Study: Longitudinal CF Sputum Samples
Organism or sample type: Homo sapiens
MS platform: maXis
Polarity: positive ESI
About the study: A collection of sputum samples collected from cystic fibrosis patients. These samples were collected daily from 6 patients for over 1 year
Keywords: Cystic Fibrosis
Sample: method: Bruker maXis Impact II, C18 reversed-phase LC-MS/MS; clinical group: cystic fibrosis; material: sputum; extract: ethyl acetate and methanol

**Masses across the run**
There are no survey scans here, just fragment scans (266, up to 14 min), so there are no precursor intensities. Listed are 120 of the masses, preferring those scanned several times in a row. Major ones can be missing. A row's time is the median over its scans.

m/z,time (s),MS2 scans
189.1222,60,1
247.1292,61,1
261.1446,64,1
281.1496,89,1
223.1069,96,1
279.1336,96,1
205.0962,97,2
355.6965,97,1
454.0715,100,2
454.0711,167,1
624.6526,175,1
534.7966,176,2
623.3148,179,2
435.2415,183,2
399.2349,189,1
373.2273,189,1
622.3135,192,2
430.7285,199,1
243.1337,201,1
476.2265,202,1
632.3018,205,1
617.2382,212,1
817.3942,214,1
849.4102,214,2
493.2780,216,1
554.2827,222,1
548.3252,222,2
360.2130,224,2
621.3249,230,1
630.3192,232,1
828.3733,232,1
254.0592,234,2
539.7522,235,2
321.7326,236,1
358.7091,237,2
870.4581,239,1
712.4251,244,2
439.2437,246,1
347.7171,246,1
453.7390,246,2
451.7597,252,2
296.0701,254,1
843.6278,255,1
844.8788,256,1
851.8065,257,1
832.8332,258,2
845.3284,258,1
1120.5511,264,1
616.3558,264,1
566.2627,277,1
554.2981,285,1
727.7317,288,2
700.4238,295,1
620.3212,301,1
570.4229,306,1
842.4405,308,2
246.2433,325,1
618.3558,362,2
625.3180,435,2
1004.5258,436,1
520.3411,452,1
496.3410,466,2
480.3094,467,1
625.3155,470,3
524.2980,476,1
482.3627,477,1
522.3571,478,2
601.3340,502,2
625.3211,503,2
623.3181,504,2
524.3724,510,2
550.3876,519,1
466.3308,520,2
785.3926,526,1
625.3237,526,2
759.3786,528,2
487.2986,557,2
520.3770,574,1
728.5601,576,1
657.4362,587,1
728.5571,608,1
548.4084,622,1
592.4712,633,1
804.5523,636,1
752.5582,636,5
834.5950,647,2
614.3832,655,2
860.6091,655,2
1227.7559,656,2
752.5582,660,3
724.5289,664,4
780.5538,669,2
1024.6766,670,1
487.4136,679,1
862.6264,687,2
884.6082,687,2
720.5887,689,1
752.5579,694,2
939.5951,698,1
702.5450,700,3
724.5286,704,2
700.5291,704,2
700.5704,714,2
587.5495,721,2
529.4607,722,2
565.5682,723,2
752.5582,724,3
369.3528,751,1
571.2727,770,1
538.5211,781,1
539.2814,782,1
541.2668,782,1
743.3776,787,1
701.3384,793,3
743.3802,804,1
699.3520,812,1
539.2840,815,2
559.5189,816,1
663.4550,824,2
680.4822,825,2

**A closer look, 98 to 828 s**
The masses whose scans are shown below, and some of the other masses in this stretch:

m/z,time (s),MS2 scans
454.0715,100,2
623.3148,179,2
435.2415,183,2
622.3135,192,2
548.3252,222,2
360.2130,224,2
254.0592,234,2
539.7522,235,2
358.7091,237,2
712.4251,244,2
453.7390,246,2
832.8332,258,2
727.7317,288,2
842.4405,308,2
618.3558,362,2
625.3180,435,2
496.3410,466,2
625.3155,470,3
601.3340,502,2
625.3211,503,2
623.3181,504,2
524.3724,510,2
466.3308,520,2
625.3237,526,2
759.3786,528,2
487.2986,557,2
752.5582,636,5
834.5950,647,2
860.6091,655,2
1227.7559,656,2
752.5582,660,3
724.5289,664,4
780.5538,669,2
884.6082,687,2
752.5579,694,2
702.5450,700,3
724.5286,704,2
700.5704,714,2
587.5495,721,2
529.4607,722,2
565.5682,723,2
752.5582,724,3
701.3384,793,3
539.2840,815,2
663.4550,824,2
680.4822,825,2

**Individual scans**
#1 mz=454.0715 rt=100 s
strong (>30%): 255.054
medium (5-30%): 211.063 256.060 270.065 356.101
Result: Best ion formula, uncertain: C13H20N5O9S2+.
Structure candidates for C13H19N5O9S2 [M+H]+, most likely first:
- 49% SQ 26, CC(NS(=O)(=O)O)C(NC(=O)C(=NOC(C)(C)C(=O)O)c1csc(N)n1)C(=O)O
- 51% something else
Peak assignments:
- m/z 356.101 C13H18N5O5S+

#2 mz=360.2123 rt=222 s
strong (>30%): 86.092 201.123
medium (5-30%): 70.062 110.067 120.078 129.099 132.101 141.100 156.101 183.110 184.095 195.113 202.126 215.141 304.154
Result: Likely formula C16H29N3O6 ([M+H]+, ion C16H30N3O6+). Class: Polypeptides.
Structure candidates for C16H29N3O6 [M+H]+, most likely first:
- 11% Asp-Ile-Ile, CCC(C)C(NC(=O)C(NC(=O)C(N)CC(=O)O)C(C)CC)C(=O)O
- 8% Asp-Leu-Ile, CCC(C)C(NC(=O)C(CC(C)C)NC(=O)C(N)CC(=O)O)C(=O)O
- 7% Asp-Leu-Leu, CC(C)CC(NC(=O)C(CC(C)C)NC(=O)C(N)CC(=O)O)C(=O)O
- 7% Asp-Ile-Leu, CCC(C)C(NC(=O)C(N)CC(=O)O)C(=O)NC(CC(C)C)C(=O)O
- 67% something else
Peak assignments:
- m/z 201.123 C9H17N2O3+
- m/z 195.113 C10H15N2O2+
- m/z 184.095 C4H14N3O5+
- m/z 156.101 C8H14NO2+
- m/z 132.101 C6H14NO2+
- m/z 120.078 C3H10N3O2+

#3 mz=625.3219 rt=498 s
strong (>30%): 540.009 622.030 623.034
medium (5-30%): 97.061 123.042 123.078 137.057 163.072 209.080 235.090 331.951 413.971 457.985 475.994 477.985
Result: Best ion formula, uncertain: C27H53NaO12P+. The selected precursor is its M+2 isotope peak.

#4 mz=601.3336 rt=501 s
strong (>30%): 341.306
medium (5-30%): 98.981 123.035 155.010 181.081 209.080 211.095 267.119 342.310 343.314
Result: Lipid LPI 18:0 (C27H53O12P, [M+H]+); chains and positions are not fixed.
Peak assignments:
- m/z 341.306 C21H41O3+
- m/z 267.119 C21H15+
- m/z 211.095 C11H15O4+
- m/z 209.080 C11H13O4+
- m/z 155.010 C3H8O5P+

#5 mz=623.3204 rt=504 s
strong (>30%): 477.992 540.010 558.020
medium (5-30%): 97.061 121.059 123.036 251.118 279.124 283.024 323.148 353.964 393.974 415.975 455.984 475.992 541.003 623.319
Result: Appears at about the same time as scan 4, and the two masses fit one molecule, C27H53O12P, as [M+H]+ there and [M+Na]+ here. So this ion is probably C27H53NaO12P+.

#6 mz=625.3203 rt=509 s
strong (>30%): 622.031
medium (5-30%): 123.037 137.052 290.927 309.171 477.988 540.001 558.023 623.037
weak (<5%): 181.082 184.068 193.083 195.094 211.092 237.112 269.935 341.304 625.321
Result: Best ion formula, uncertain: C27H53NaO12P+. The selected precursor is its M+2 isotope peak.

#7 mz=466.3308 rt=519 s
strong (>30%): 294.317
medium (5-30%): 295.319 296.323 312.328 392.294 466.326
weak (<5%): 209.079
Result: Tentatively the lipid LPE O-18:1 (C23H48NO6P, [M+H]+). This ion alone may not settle the call.
Peak assignments:
- m/z 466.326 C23H49NO6P+ precursor
- m/z 392.294 C20H43NO4P+
- m/z 312.328 C20H42NO+
- m/z 294.317 C20H40N+

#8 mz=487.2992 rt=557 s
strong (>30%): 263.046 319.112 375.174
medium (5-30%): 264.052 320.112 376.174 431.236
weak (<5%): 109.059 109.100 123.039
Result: Tentatively CC(C)(C)c1cc2c(c(C(C)(C)C)c1)OP(=O)(O)Oc1c(cc(C(C)(C)C)cc1C(C)(C)C)C2 (C29H43O4P, [M+H]+). Class: Organic phosphoric acids and derivatives.
Structure candidates for C29H43O4P [M+H]+, most likely first:
- 58% CC(C)(C)c1cc2c(c(C(C)(C)C)c1)OP(=O)(O)Oc1c(cc(C(C)(C)C)cc1C(C)(C)C)C2
- 42% something else
Peak assignments:
- m/z 431.236 C25H36O4P+
- m/z 375.174 C21H28O4P+
- m/z 319.112 C17H20O4P+
- m/z 263.046 C13H12O4P+
- m/z 109.100 C8H13+

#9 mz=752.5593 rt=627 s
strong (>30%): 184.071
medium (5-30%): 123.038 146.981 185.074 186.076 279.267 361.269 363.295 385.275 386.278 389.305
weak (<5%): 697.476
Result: Best ion formula, uncertain: C43H79NO7P+.

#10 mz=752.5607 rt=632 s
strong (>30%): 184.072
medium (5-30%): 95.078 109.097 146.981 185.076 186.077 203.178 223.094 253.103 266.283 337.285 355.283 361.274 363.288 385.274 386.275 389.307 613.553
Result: Best ion formula, uncertain: C43H79NO7P+. Class: Glycerophospholipids.
Peak assignments:
- m/z 389.307 C25H41O3+
- m/z 363.288 C23H39O3+
- m/z 361.274 C23H37O3+
- m/z 355.283 C21H39O4+
- m/z 337.285 C18H42O3P+
- m/z 266.283 C18H36N+
- m/z 253.103 C20H13+
- m/z 203.178 C15H23+
- m/z 184.072 C5H15NO4P+

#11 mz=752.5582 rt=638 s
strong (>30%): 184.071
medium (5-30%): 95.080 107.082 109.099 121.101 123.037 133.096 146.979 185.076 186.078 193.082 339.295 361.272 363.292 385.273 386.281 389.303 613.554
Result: Likely formula C43H78NO7P ([M+H]+, ion C43H79NO7P+). Class: Glycerophospholipids.
Peak assignments:
- m/z 613.554 C41H73O3+
- m/z 389.303 C25H41O3+
- m/z 386.281 C21H41NO3P+
- m/z 363.292 C23H39O3+
- m/z 361.272 C23H37O3+
- m/z 121.101 C9H13+

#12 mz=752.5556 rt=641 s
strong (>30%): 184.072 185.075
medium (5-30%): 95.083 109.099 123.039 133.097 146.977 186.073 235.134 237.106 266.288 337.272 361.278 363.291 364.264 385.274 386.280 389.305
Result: Likely formula C43H78NO7P ([M+H]+, ion C43H79NO7P+). Class: Glycerophospholipids.
Peak assignments:
- m/z 389.305 C25H41O3+
- m/z 386.280 C21H41NO3P+
- m/z 363.291 C23H39O3+
- m/z 337.272 C21H37O3+
- m/z 235.134 C14H19O3+
- m/z 184.072 C5H15NO4P+

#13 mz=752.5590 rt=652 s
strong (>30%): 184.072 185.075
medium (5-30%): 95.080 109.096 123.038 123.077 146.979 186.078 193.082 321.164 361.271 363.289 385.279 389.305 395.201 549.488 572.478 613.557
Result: Best ion formula, uncertain: C43H79NO7P+.
Peak assignments:
- m/z 613.557 C41H73O3+
- m/z 549.488 C35H65O4+
- m/z 389.305 C25H41O3+
- m/z 363.289 C23H39O3+
- m/z 361.271 C23H37O3+
- m/z 184.072 C5H15NO4P+

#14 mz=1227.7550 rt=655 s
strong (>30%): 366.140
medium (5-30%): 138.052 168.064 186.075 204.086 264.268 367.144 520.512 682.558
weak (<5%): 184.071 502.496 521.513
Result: [M+H]+ of C60H110N2O23; a weak lead is CCCCCCCCCCCCCC=CC(O)C(COC1OC(CO)C(OC2OC(CO)C(OC3OC(CO)C(O)C(O)C3NC(C)=O)C(OC3OC(CO)C(O)C(O)C3O)C2O)C(O)C1O)NC(=O)CCCCCCCCCCCCCCC or something close to it.
Peak assignments:
- m/z 502.496 C34H64NO+
- m/z 366.140 C14H24NO10+
- m/z 264.268 C18H34N+
- m/z 204.086 C8H14NO5+
- m/z 186.075 C8H12NO4+
- m/z 168.064 C8H10NO3+

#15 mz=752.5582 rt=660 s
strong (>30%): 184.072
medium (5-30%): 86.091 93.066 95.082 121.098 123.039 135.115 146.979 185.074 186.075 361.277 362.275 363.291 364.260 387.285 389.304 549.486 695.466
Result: Best ion formula, uncertain: C43H79NO7P+.
Peak assignments:
- m/z 549.486 C35H65O4+
- m/z 389.304 C25H41O3+
- m/z 364.260 C18H39NO4P+
- m/z 363.291 C23H39O3+
- m/z 184.072 C5H15NO4P+
- m/z 135.115 C10H15+

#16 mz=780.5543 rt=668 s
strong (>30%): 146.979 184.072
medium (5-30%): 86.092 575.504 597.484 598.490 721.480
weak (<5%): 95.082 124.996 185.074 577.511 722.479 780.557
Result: Best ion formula, uncertain: C42H80NNaO8P+. Class: Glycerophospholipids.
Peak assignments:
- m/z 780.557 C42H80NNaO8P+ precursor
- m/z 722.479 C38H70NNaO8P+
- m/z 721.480 C39H71NaO8P+

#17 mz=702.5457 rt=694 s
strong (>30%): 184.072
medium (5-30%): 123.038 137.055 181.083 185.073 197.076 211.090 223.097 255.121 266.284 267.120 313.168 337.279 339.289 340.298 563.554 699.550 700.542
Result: Best ion formula, uncertain: C39H77NO7P+. Class: Glycerophospholipids.
Peak assignments:
- m/z 340.298 C24H38N+
- m/z 339.289 C21H39O3+
- m/z 266.284 C18H36N+
- m/z 223.097 C12H15O4+
- m/z 184.072 C5H15NO4P+

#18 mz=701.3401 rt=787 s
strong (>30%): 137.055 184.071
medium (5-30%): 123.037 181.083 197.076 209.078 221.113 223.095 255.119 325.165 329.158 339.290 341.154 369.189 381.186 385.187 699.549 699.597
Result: Candidate ion formulas, none certain: C41H47F2N2O6+ 0.84. The first would be C41H46F2N2O6 as [M+H]+. If C41H47F2N2O6+: fragments: 339.290 C21H39O3+, 325.165 C17H25O6+, 137.055 C3H9N2O4+, 123.037 C3H5F2N2O+.

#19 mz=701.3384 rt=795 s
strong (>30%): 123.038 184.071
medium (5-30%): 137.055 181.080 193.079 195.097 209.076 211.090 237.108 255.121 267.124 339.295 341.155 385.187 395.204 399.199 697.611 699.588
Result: Candidate ion formulas, none certain: C41H47F2N2O6+ 0.89. The first would be C41H46F2N2O6 as [M+H]+. If C41H47F2N2O6+: fragments: 193.079 C7H11F2N2O2+, 181.080 C6H11F2N2O2+, 137.055 C3H9N2O4+, 123.038 C3H5F2N2O+.

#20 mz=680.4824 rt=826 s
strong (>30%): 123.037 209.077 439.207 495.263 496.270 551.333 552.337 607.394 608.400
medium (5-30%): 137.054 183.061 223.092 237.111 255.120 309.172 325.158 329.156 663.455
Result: Likely Tris(2,4-di-tert-butylphenyl)phosphate, CC(C)(C)c1ccc(OP(=O)(Oc2ccc(C(C)(C)C)cc2C(C)(C)C)Oc2ccc(C(C)(C)C)cc2C(C)(C)C)c(C(C)(C)C)c1 (C42H63O4P, [M+NH4]+). Class: Organic phosphoric acids and derivatives. A better scan would help confirm this.
Structure candidates for C42H63O4P [M+NH4]+, most likely first:
- 75% Tris(2,4-di-tert-butylphenyl)phosphate, CC(C)(C)c1ccc(OP(=O)(Oc2ccc(C(C)(C)C)cc2C(C)(C)C)Oc2ccc(C(C)(C)C)cc2C(C)(C)C)c(C(C)(C)C)c1
- 25% something else
Peak assignments:
- m/z 663.455 C42H64O4P+
- m/z 607.394 C38H56O4P+
- m/z 551.333 C34H48O4P+
- m/z 495.263 C30H40O4P+
- m/z 439.207 C26H32O4P+

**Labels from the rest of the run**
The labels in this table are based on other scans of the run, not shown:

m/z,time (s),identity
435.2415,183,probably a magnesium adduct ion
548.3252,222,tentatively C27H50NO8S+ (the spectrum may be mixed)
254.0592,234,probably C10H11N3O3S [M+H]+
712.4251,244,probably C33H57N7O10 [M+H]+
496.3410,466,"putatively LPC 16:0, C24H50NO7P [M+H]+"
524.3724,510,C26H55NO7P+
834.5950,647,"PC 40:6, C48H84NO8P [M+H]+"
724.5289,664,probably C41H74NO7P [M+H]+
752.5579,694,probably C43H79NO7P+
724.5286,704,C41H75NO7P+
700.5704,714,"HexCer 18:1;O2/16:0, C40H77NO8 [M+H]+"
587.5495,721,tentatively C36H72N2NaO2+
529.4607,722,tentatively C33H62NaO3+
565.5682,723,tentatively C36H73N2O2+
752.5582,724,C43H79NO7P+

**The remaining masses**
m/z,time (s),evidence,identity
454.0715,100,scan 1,tentatively C13H20N5O9S2+
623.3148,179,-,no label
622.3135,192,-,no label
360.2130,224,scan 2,probably C16H29N3O6 [M+H]+
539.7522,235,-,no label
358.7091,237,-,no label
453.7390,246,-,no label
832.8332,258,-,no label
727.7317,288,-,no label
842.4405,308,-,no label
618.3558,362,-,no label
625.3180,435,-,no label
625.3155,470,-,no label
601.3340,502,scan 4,"LPI 18:0, C27H53O12P [M+H]+"
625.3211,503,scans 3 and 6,perhaps an isotope peak of C27H53NaO12P+
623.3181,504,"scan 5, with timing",probably [M+Na]+ of the molecule that gives 601.3340 (LPI 18:0)
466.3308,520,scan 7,"tentatively LPE O-18:1, C23H48NO6P [M+H]+"
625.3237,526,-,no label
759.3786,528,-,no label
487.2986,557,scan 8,"tentatively CC(C)(C)c1cc2c(c(C(C)(C)C)c1)OP(=O)(O)Oc1c(cc(C(C)(C)C)cc1C(C)(C)C)C2, C29H43O4P [M+H]+, usually a lab contaminant"
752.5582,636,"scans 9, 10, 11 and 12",probably C43H78NO7P [M+H]+
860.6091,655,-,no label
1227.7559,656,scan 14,"tentatively CCCCCCCCCCCCCC=CC(O)C(COC1OC(CO)C(OC2OC(CO)C(OC3OC(CO)C(O)C(O)C3NC(C)=O)C(OC3OC(CO)C(O)C(O)C3O)C2O)C(O)C1O)NC(=O)CCCCCCCCCCCCCCC or an isomer, C60H110N2O23 [M+H]+"
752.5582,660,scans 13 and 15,tentatively C43H79NO7P+
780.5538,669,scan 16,tentatively C42H80NNaO8P+
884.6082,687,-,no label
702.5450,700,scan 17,tentatively C39H77NO7P+
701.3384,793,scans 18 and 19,no label
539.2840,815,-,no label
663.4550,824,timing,"probably [M+H]+ of the molecule that gives 680.4822 (likely Tris(2,4-di-tert-butylphenyl)phosphate), usually a lab contaminant"
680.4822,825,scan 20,"likely Tris(2,4-di-tert-butylphenyl)phosphate, C42H63O4P [M+NH4]+, usually a lab contaminant"

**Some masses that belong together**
- At 502 s, 2 masses probably come from one molecule, LPI 18:0 (C27H53O12P): 601.3340 [M+H]+ and 623.3181 [M+Na]+.
- At 825 s, 2 masses probably come from one molecule, likely Tris(2,4-di-tert-butylphenyl)phosphate (C42H63O4P), usually a lab contaminant: 680.4822 [M+NH4]+ and 663.4550 [M+H]+.